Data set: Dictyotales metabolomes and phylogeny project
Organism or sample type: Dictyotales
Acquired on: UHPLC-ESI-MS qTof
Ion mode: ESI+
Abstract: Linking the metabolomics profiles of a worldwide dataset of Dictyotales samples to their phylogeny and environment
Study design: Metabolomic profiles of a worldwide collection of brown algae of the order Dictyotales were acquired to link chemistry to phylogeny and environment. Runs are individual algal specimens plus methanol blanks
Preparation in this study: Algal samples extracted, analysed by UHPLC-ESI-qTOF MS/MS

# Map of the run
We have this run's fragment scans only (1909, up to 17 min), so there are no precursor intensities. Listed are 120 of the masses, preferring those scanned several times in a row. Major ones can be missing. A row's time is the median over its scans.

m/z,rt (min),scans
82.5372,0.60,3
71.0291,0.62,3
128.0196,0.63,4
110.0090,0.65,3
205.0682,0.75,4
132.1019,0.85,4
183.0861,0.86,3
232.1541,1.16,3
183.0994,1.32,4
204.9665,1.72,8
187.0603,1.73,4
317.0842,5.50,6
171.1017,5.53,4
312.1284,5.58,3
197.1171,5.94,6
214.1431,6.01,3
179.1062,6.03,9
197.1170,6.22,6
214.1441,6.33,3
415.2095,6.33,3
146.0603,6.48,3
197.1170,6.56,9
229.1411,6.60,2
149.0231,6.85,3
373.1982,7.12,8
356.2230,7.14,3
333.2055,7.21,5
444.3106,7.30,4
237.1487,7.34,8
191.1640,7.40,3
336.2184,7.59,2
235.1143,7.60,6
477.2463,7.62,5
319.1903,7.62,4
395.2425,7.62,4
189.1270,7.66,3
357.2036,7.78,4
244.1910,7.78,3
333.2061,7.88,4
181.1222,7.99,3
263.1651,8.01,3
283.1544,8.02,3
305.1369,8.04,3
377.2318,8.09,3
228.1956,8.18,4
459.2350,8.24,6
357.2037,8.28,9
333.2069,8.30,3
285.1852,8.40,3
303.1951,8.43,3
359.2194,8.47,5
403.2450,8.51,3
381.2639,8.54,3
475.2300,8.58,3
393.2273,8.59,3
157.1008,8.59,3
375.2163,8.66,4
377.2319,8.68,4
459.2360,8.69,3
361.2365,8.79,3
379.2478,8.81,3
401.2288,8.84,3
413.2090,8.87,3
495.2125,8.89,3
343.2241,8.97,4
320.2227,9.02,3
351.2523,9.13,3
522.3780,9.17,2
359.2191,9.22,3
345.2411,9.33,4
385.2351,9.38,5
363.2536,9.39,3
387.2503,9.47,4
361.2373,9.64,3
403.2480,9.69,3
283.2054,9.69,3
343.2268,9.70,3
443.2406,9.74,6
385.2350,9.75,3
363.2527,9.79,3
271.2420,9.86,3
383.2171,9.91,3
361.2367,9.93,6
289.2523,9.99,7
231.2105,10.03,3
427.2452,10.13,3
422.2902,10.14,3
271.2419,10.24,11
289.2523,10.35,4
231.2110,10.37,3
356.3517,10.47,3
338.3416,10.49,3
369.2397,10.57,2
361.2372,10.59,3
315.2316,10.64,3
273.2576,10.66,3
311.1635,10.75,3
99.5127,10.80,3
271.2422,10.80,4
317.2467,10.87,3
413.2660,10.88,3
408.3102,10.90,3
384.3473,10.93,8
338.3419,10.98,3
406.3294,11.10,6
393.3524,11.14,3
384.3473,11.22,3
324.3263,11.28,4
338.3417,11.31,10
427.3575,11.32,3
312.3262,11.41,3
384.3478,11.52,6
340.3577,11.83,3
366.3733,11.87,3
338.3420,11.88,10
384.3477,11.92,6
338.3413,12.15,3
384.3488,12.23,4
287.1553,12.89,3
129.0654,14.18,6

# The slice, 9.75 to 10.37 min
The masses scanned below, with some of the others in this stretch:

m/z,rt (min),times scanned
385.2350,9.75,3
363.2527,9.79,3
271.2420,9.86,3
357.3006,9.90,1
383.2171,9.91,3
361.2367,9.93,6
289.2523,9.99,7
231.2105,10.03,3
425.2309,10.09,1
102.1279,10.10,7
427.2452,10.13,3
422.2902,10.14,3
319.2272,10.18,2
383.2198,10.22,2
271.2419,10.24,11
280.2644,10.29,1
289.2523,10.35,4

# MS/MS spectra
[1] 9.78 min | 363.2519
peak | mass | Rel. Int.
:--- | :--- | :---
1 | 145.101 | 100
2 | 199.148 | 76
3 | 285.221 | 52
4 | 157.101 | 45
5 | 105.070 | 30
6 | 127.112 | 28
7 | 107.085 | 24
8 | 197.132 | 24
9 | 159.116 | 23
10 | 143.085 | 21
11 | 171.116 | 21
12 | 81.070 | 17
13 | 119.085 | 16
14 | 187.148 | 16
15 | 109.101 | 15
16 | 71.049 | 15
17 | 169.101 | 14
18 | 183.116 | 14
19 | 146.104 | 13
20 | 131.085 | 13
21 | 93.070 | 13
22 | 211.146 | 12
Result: Assigned product ions: 285.221 C20H29O+, 199.148 C15H19+, 145.101 C11H13+. Ion formula C22H35O4+; adduct and structure open. Confidence 1.00.

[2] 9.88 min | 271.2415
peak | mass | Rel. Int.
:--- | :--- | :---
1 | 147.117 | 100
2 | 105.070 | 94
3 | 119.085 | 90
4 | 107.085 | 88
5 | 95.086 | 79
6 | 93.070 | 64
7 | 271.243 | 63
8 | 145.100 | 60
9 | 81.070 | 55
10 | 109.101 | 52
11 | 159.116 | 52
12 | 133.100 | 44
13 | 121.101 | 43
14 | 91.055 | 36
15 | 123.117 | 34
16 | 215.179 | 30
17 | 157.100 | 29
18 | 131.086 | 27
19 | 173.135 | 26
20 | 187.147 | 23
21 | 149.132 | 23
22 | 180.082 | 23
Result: Peaks explained: 147.117 C11H15+, 119.085 C9H11+, 107.085 C8H11+, 105.070 C8H9+. Ion formula C20H31+; adduct and structure open. Confidence 1.00.

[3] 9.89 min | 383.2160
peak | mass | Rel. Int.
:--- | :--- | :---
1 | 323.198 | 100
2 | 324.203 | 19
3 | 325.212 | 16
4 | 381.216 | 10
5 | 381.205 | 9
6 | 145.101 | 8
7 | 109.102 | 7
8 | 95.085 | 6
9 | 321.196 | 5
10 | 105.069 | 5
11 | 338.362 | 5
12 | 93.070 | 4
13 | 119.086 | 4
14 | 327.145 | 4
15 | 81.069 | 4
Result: Small ions: 145.101 C11H13+, 109.102 C8H13+, 95.085 C7H11+. No formula scored well. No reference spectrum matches.

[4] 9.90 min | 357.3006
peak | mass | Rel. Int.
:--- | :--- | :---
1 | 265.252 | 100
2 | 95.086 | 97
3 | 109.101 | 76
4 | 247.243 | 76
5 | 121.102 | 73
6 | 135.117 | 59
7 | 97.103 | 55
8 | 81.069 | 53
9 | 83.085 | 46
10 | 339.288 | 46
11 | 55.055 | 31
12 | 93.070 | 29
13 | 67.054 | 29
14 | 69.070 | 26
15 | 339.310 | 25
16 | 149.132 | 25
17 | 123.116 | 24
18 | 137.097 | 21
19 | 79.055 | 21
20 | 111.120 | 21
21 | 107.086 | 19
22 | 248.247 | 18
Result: Tentative: MG 18:1 (C21H40O4, [M+H]+). (monoacylglycerol)

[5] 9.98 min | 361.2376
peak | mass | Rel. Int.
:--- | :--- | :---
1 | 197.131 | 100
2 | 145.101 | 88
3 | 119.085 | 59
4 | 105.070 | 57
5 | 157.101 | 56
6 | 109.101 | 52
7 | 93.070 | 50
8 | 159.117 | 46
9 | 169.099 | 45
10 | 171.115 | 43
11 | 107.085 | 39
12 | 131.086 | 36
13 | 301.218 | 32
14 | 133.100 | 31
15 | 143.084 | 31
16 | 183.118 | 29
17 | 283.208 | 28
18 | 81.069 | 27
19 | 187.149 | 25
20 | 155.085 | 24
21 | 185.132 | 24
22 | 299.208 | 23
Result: Neutral losses: C2H4O2 to 301.218. Fragments: 145.101 C11H13+, 119.085 C9H11+, 105.070 C8H9+. Ion formula C22H33O4+; adduct and structure open. Confidence 1.00.

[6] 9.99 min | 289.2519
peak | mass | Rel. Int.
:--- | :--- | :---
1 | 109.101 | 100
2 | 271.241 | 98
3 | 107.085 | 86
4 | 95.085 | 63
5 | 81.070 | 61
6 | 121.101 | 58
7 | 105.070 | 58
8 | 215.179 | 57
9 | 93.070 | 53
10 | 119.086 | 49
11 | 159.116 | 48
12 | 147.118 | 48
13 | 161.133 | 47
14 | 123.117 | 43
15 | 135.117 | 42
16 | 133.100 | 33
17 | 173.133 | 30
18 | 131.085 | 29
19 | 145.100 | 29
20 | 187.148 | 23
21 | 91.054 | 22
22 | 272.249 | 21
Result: Fragment formulas: 271.241 C20H31+, 109.101 C8H13+. Ion C20H33O+, likely [M+H]+ of C20H32O; structure open. Confidence 0.81.

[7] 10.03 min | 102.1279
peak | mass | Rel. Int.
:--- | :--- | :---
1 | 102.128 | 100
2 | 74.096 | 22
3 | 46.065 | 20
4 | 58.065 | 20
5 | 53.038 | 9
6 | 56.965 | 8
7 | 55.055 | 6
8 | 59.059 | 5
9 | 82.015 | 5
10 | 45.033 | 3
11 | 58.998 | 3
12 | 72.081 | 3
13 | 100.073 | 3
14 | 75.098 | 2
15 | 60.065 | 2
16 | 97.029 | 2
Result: Neutral losses: C2H4 to 74.096, C4H8 to 46.065. Assigned product ions: 74.096 C4H12N+, 58.065 C3H8N+, 55.055 C4H7+, 46.065 C2H8N+. [M+H]+ of C6H15N; best candidate, uncertain: Triethylamine, CCN(CC)CC. Confidence 0.60. Likely class: Organonitrogen compounds.
Possible structures for C6H15N [M+H]+ (probability): Triethylamine, CCN(CC)CC: 60%; other: 40%

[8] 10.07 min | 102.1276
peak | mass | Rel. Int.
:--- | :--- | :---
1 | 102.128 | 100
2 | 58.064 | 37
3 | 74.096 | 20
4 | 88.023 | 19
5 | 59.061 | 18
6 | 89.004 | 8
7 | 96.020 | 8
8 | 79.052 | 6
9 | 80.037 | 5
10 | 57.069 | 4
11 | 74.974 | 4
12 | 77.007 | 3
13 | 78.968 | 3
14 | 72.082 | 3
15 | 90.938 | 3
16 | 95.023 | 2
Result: Neutral losses: C2H4 to 74.096. Fragment formulas: 74.096 C4H12N+, 58.064 C3H8N+, 57.069 C4H9+. Ion C6H16N+, likely [M+H]+ of C6H15N; structure open.

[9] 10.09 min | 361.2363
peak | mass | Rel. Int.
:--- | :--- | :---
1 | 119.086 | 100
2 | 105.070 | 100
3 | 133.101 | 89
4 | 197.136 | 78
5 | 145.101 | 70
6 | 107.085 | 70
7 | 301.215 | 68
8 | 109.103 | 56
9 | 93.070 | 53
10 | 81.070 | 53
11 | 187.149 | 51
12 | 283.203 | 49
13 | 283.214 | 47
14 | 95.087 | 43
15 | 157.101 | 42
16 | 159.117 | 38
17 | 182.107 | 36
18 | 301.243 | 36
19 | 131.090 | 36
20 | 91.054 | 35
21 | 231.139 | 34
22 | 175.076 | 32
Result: Assigned product ions: 133.101 C10H13+, 119.086 C9H11+, 105.070 C8H9+. Ion formula C22H33O4+; adduct and structure open. Confidence 1.00.

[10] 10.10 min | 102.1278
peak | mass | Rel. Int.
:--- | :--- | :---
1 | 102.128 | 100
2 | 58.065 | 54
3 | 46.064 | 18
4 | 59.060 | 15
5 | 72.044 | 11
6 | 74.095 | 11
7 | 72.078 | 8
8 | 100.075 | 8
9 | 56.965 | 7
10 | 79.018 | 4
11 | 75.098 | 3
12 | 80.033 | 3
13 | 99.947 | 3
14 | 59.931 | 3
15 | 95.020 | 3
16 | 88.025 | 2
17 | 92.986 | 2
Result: Neutral losses: C4H8 to 46.064. [M+H]+ of C6H15N; best candidate, uncertain: Triethylamine, CCN(CC)CC. Confidence 0.63. Likely class: Organonitrogen compounds. This scan alone may not settle the call.
Possible structures for C6H15N [M+H]+ (probability): Triethylamine, CCN(CC)CC: 63%; other: 37%

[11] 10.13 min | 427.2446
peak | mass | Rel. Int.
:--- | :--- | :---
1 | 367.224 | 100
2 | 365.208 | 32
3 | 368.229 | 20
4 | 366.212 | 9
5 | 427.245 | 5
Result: Ion C24H36NaO5+, likely [M+Na]+ of C24H36O5; structure open. Confidence 0.94. Likely class: Prenol lipids.
Possible structures for C24H36O5 [M+Na]+ (probability): CC(=O)OC1C(C)=CC(O)CC(C)=CCCC(C)=CC=C(C(C)C)C1OC(C)=O: 7%; CC(=O)OC1CC(C)=CC(=O)CC(C)C=CC2(C)CCC(C(C)(C)OC(C)=O)C12: 6%; other: 87%

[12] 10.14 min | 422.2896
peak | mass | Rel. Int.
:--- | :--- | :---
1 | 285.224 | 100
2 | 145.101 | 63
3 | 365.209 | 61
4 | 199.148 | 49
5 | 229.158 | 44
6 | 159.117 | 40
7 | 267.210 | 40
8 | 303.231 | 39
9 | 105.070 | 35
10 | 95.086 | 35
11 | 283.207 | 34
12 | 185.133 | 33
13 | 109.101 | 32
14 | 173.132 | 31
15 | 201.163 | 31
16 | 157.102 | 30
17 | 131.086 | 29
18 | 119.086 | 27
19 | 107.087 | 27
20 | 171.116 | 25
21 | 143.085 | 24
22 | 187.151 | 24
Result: Comes out with scan 11, and together they fit one molecule, C24H36O5, as [M+Na]+ there and [M+NH4]+ here. The ion is then C24H40NO5+.

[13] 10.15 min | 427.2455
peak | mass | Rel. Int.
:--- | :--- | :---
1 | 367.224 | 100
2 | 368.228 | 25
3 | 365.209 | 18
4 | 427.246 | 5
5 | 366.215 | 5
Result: Fragments: 367.224 C22H32NaO3+, 365.209 C22H30NaO3+. Ion C24H36NaO5+, likely [M+Na]+ of C24H36O5; structure open. Confidence 0.95. Likely class: Prenol lipids.
Possible structures for C24H36O5 [M+Na]+ (probability): CC(=O)OC1C(C)=CC(O)CC(C)=CCCC(C)=CC=C(C(C)C)C1OC(C)=O: 7%; CC(=O)OC1CC(C)=CC(=O)CC(C)C=CC2(C)CCC(C(C)(C)OC(C)=O)C12: 6%; other: 87%

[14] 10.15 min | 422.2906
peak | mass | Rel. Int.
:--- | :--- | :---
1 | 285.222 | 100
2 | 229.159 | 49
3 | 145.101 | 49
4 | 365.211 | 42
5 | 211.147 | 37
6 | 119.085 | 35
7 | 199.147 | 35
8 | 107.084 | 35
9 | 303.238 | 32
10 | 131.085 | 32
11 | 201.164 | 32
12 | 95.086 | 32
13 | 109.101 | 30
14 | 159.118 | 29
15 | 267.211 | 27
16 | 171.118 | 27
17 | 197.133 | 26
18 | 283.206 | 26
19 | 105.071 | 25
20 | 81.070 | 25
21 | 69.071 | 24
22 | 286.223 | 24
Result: Comes out with scan 11, and the two masses fit one molecule, C24H36O5, as [M+Na]+ there and [M+NH4]+ here. The ion is then C24H40NO5+.

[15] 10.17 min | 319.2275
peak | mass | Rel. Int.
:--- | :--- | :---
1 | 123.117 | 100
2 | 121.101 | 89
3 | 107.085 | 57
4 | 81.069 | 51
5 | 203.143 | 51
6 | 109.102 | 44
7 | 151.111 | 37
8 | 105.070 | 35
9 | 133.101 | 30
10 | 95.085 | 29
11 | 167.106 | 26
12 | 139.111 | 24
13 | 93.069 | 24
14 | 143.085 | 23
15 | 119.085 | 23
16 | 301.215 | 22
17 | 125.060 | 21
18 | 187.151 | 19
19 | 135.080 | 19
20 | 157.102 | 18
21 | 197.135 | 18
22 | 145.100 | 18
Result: Assigned product ions: 203.143 C14H19O+, 151.111 C10H15O+, 123.117 C9H15+, 121.101 C9H13+, 107.085 C8H11+, 81.069 C6H9+. Ion formula C20H31O3+; adduct and structure open. Confidence 1.00.

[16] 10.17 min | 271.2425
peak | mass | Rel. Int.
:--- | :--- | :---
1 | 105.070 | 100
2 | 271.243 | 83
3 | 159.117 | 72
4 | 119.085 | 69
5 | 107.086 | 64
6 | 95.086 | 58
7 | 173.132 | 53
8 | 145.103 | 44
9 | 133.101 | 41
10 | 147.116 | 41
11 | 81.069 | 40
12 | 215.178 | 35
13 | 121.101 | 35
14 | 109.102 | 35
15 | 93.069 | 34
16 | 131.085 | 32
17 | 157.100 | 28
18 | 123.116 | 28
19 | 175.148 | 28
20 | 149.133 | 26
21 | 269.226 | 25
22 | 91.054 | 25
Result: Fragment formulas: 159.117 C12H15+, 105.070 C8H9+. Ion formula C20H31+; adduct and structure open. Confidence 1.00.

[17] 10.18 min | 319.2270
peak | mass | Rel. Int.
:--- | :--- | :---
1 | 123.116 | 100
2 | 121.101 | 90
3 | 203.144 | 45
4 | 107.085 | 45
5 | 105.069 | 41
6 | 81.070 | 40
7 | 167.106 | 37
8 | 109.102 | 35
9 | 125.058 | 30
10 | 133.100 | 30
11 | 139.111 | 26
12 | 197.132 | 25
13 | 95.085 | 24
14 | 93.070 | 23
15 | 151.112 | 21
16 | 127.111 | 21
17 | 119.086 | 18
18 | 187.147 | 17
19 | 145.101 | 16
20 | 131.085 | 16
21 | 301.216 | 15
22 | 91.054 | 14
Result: Fragment formulas: 123.116 C9H15+, 121.101 C9H13+, 107.085 C8H11+. Ion formula C20H31O3+; adduct and structure open. Confidence 1.00.

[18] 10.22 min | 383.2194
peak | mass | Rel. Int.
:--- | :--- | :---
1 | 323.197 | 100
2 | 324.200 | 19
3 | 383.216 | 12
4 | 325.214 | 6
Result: Fragment formulas: 325.214 C20H30NaO2+, 323.197 C20H28NaO2+. Ion C22H32NaO4+, likely [M+Na]+ of C22H32O4; structure open. Confidence 0.96. Likely class: Prenol lipids.
Possible structures for C22H32O4 [M+Na]+ (probability): C=CC1(C)CC2=CCC3C(C)(C(=O)O)CCCC3(C)C2CC1OC(C)=O: 18%; other: 82%

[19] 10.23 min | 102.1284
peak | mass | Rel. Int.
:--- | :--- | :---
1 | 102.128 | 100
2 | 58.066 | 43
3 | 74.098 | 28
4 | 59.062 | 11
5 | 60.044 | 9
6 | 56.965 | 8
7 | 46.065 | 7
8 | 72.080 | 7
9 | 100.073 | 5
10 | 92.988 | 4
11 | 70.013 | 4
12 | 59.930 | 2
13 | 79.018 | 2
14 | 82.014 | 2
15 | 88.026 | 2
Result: Neutral losses: C2H4 to 74.098, C4H8 to 46.065. Small ions: 72.080 C4H10N+, 58.066 C3H8N+, 46.065 C2H8N+. No formula scored well. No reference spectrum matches.

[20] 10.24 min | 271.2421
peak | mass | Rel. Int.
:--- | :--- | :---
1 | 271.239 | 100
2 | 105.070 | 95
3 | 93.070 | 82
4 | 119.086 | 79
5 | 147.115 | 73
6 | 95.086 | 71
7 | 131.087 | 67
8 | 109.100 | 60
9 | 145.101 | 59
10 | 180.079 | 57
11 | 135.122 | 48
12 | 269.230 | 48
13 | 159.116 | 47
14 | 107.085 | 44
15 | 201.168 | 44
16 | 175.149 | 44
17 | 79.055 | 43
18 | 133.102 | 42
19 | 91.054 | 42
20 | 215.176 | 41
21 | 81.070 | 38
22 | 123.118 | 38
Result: Formula candidates: C20H31+, score 0.70. Assuming C20H31+: assigned product ions: 145.101 C11H13+, 119.086 C9H11+, 109.100 C8H13+, 105.070 C8H9+, 95.086 C7H11+, 93.070 C7H9+. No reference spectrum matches.

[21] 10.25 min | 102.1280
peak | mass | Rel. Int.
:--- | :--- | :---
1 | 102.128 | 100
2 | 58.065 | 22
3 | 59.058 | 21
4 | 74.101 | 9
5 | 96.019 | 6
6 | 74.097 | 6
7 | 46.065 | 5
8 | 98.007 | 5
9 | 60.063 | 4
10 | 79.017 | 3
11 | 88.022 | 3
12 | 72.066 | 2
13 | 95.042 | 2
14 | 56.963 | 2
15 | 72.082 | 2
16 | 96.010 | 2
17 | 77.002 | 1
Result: Neutral losses: C2H4 to 74.097, C4H8 to 46.065. Ion formula C6H16N+; adduct and structure open. This scan alone may not settle the call.

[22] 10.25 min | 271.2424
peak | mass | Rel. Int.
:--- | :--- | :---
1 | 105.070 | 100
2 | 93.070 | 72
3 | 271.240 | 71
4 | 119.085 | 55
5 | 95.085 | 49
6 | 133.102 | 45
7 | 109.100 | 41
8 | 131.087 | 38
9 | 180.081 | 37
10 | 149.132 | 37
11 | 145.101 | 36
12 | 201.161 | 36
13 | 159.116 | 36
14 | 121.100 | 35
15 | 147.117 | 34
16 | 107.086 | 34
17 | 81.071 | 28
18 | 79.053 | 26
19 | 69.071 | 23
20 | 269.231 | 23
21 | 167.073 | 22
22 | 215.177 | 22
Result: Ion formula C20H31+; adduct and structure open. Confidence 1.00.

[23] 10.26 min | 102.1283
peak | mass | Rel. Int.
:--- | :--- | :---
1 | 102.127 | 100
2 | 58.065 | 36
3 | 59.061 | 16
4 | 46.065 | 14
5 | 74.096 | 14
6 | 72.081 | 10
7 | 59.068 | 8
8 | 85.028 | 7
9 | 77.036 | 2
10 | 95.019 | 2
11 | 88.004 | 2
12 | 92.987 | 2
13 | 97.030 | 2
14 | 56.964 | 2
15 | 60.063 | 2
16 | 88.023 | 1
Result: Neutral losses: C4H8 to 46.065. Small ions: 74.096 C4H12N+, 72.081 C4H10N+, 58.065 C3H8N+, 46.065 C2H8N+. No formula scored well. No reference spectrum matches.

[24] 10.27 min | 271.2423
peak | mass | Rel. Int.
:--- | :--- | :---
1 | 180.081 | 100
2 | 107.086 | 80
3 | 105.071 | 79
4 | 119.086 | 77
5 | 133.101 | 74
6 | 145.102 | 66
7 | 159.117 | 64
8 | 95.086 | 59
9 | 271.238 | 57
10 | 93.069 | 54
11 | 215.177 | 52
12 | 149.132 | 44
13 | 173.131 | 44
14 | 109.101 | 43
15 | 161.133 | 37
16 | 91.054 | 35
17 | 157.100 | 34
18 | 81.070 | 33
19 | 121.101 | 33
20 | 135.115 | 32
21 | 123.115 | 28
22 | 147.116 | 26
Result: Small ions: 145.102 C11H13+, 133.101 C10H13+, 119.086 C9H11+, 107.086 C8H11+, 105.071 C8H9+. No formula scored well. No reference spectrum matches.

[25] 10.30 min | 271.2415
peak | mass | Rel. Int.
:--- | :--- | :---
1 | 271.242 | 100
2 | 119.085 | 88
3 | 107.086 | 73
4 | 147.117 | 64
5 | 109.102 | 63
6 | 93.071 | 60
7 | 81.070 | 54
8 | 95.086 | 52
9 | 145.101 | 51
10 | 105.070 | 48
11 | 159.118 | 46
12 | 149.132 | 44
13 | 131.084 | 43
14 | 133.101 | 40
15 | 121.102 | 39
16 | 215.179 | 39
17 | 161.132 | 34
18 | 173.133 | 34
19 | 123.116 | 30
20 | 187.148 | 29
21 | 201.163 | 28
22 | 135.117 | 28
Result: Fragment formulas: 147.117 C11H15+, 119.085 C9H11+, 109.102 C8H13+, 107.086 C8H11+, 93.071 C7H9+, 81.070 C6H9+. Ion formula C20H31+; adduct and structure open. Confidence 1.00.

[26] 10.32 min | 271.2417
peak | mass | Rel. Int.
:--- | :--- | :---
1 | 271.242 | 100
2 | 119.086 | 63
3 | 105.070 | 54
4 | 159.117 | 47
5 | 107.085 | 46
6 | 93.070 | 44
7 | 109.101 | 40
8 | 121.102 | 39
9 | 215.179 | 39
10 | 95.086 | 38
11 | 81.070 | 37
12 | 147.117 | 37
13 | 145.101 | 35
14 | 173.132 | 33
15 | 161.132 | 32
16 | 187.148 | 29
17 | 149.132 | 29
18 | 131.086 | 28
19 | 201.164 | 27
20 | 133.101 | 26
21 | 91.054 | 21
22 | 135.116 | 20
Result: Assigned product ions: 159.117 C12H15+, 119.086 C9H11+, 107.085 C8H11+, 105.070 C8H9+. Ion formula C20H31+; adduct and structure open. Confidence 1.00.

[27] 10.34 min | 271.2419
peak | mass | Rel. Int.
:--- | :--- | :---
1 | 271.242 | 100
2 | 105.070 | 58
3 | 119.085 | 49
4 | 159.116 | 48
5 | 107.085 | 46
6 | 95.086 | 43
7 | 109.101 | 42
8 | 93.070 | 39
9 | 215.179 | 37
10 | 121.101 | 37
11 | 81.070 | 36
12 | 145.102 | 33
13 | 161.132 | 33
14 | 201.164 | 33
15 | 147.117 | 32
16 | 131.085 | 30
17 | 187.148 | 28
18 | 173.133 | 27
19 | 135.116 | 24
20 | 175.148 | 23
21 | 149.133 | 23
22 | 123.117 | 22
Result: Fragment formulas: 159.116 C12H15+, 119.085 C9H11+, 105.070 C8H9+. Ion formula C20H31+; adduct and structure open. Confidence 1.00.

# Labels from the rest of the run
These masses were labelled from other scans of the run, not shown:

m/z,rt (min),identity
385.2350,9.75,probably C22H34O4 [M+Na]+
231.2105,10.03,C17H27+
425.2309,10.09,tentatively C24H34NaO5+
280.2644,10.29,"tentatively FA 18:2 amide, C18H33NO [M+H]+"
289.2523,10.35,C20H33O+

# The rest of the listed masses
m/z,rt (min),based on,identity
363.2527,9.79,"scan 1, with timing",probably [M+H]+ of the molecule that gives 385.2350 (C22H34O4)
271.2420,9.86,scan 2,C20H31+
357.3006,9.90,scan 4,"tentatively MG 18:1 or an isomer, C21H40O4 [M+H]+"
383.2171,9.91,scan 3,unassigned
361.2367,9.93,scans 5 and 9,C22H33O4+
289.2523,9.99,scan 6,probably C20H32O [M+H]+
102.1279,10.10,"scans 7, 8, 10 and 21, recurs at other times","tentatively Triethylamine, C6H15N [M+H]+, usually a lab contaminant (perhaps background, or a peak's tail)"
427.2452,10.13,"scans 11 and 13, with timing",probably [M+Na]+ of the molecule that gives 422.2902 (C24H36O5)
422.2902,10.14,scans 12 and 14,probably C24H36O5 [M+NH4]+
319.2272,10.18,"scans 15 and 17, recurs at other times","C20H31O3+ (perhaps background, or a peak's tail)"
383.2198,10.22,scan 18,probably C22H32O4 [M+Na]+
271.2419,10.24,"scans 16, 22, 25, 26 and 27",C20H31+

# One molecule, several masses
- At 9.75 min, 2 masses probably come from one molecule, C22H34O4: 385.2350 [M+Na]+ and 363.2527 [M+H]+.
- At 10.14 min, 2 masses probably come from one molecule, C24H36O5: 422.2902 [M+NH4]+ and 427.2452 [M+Na]+.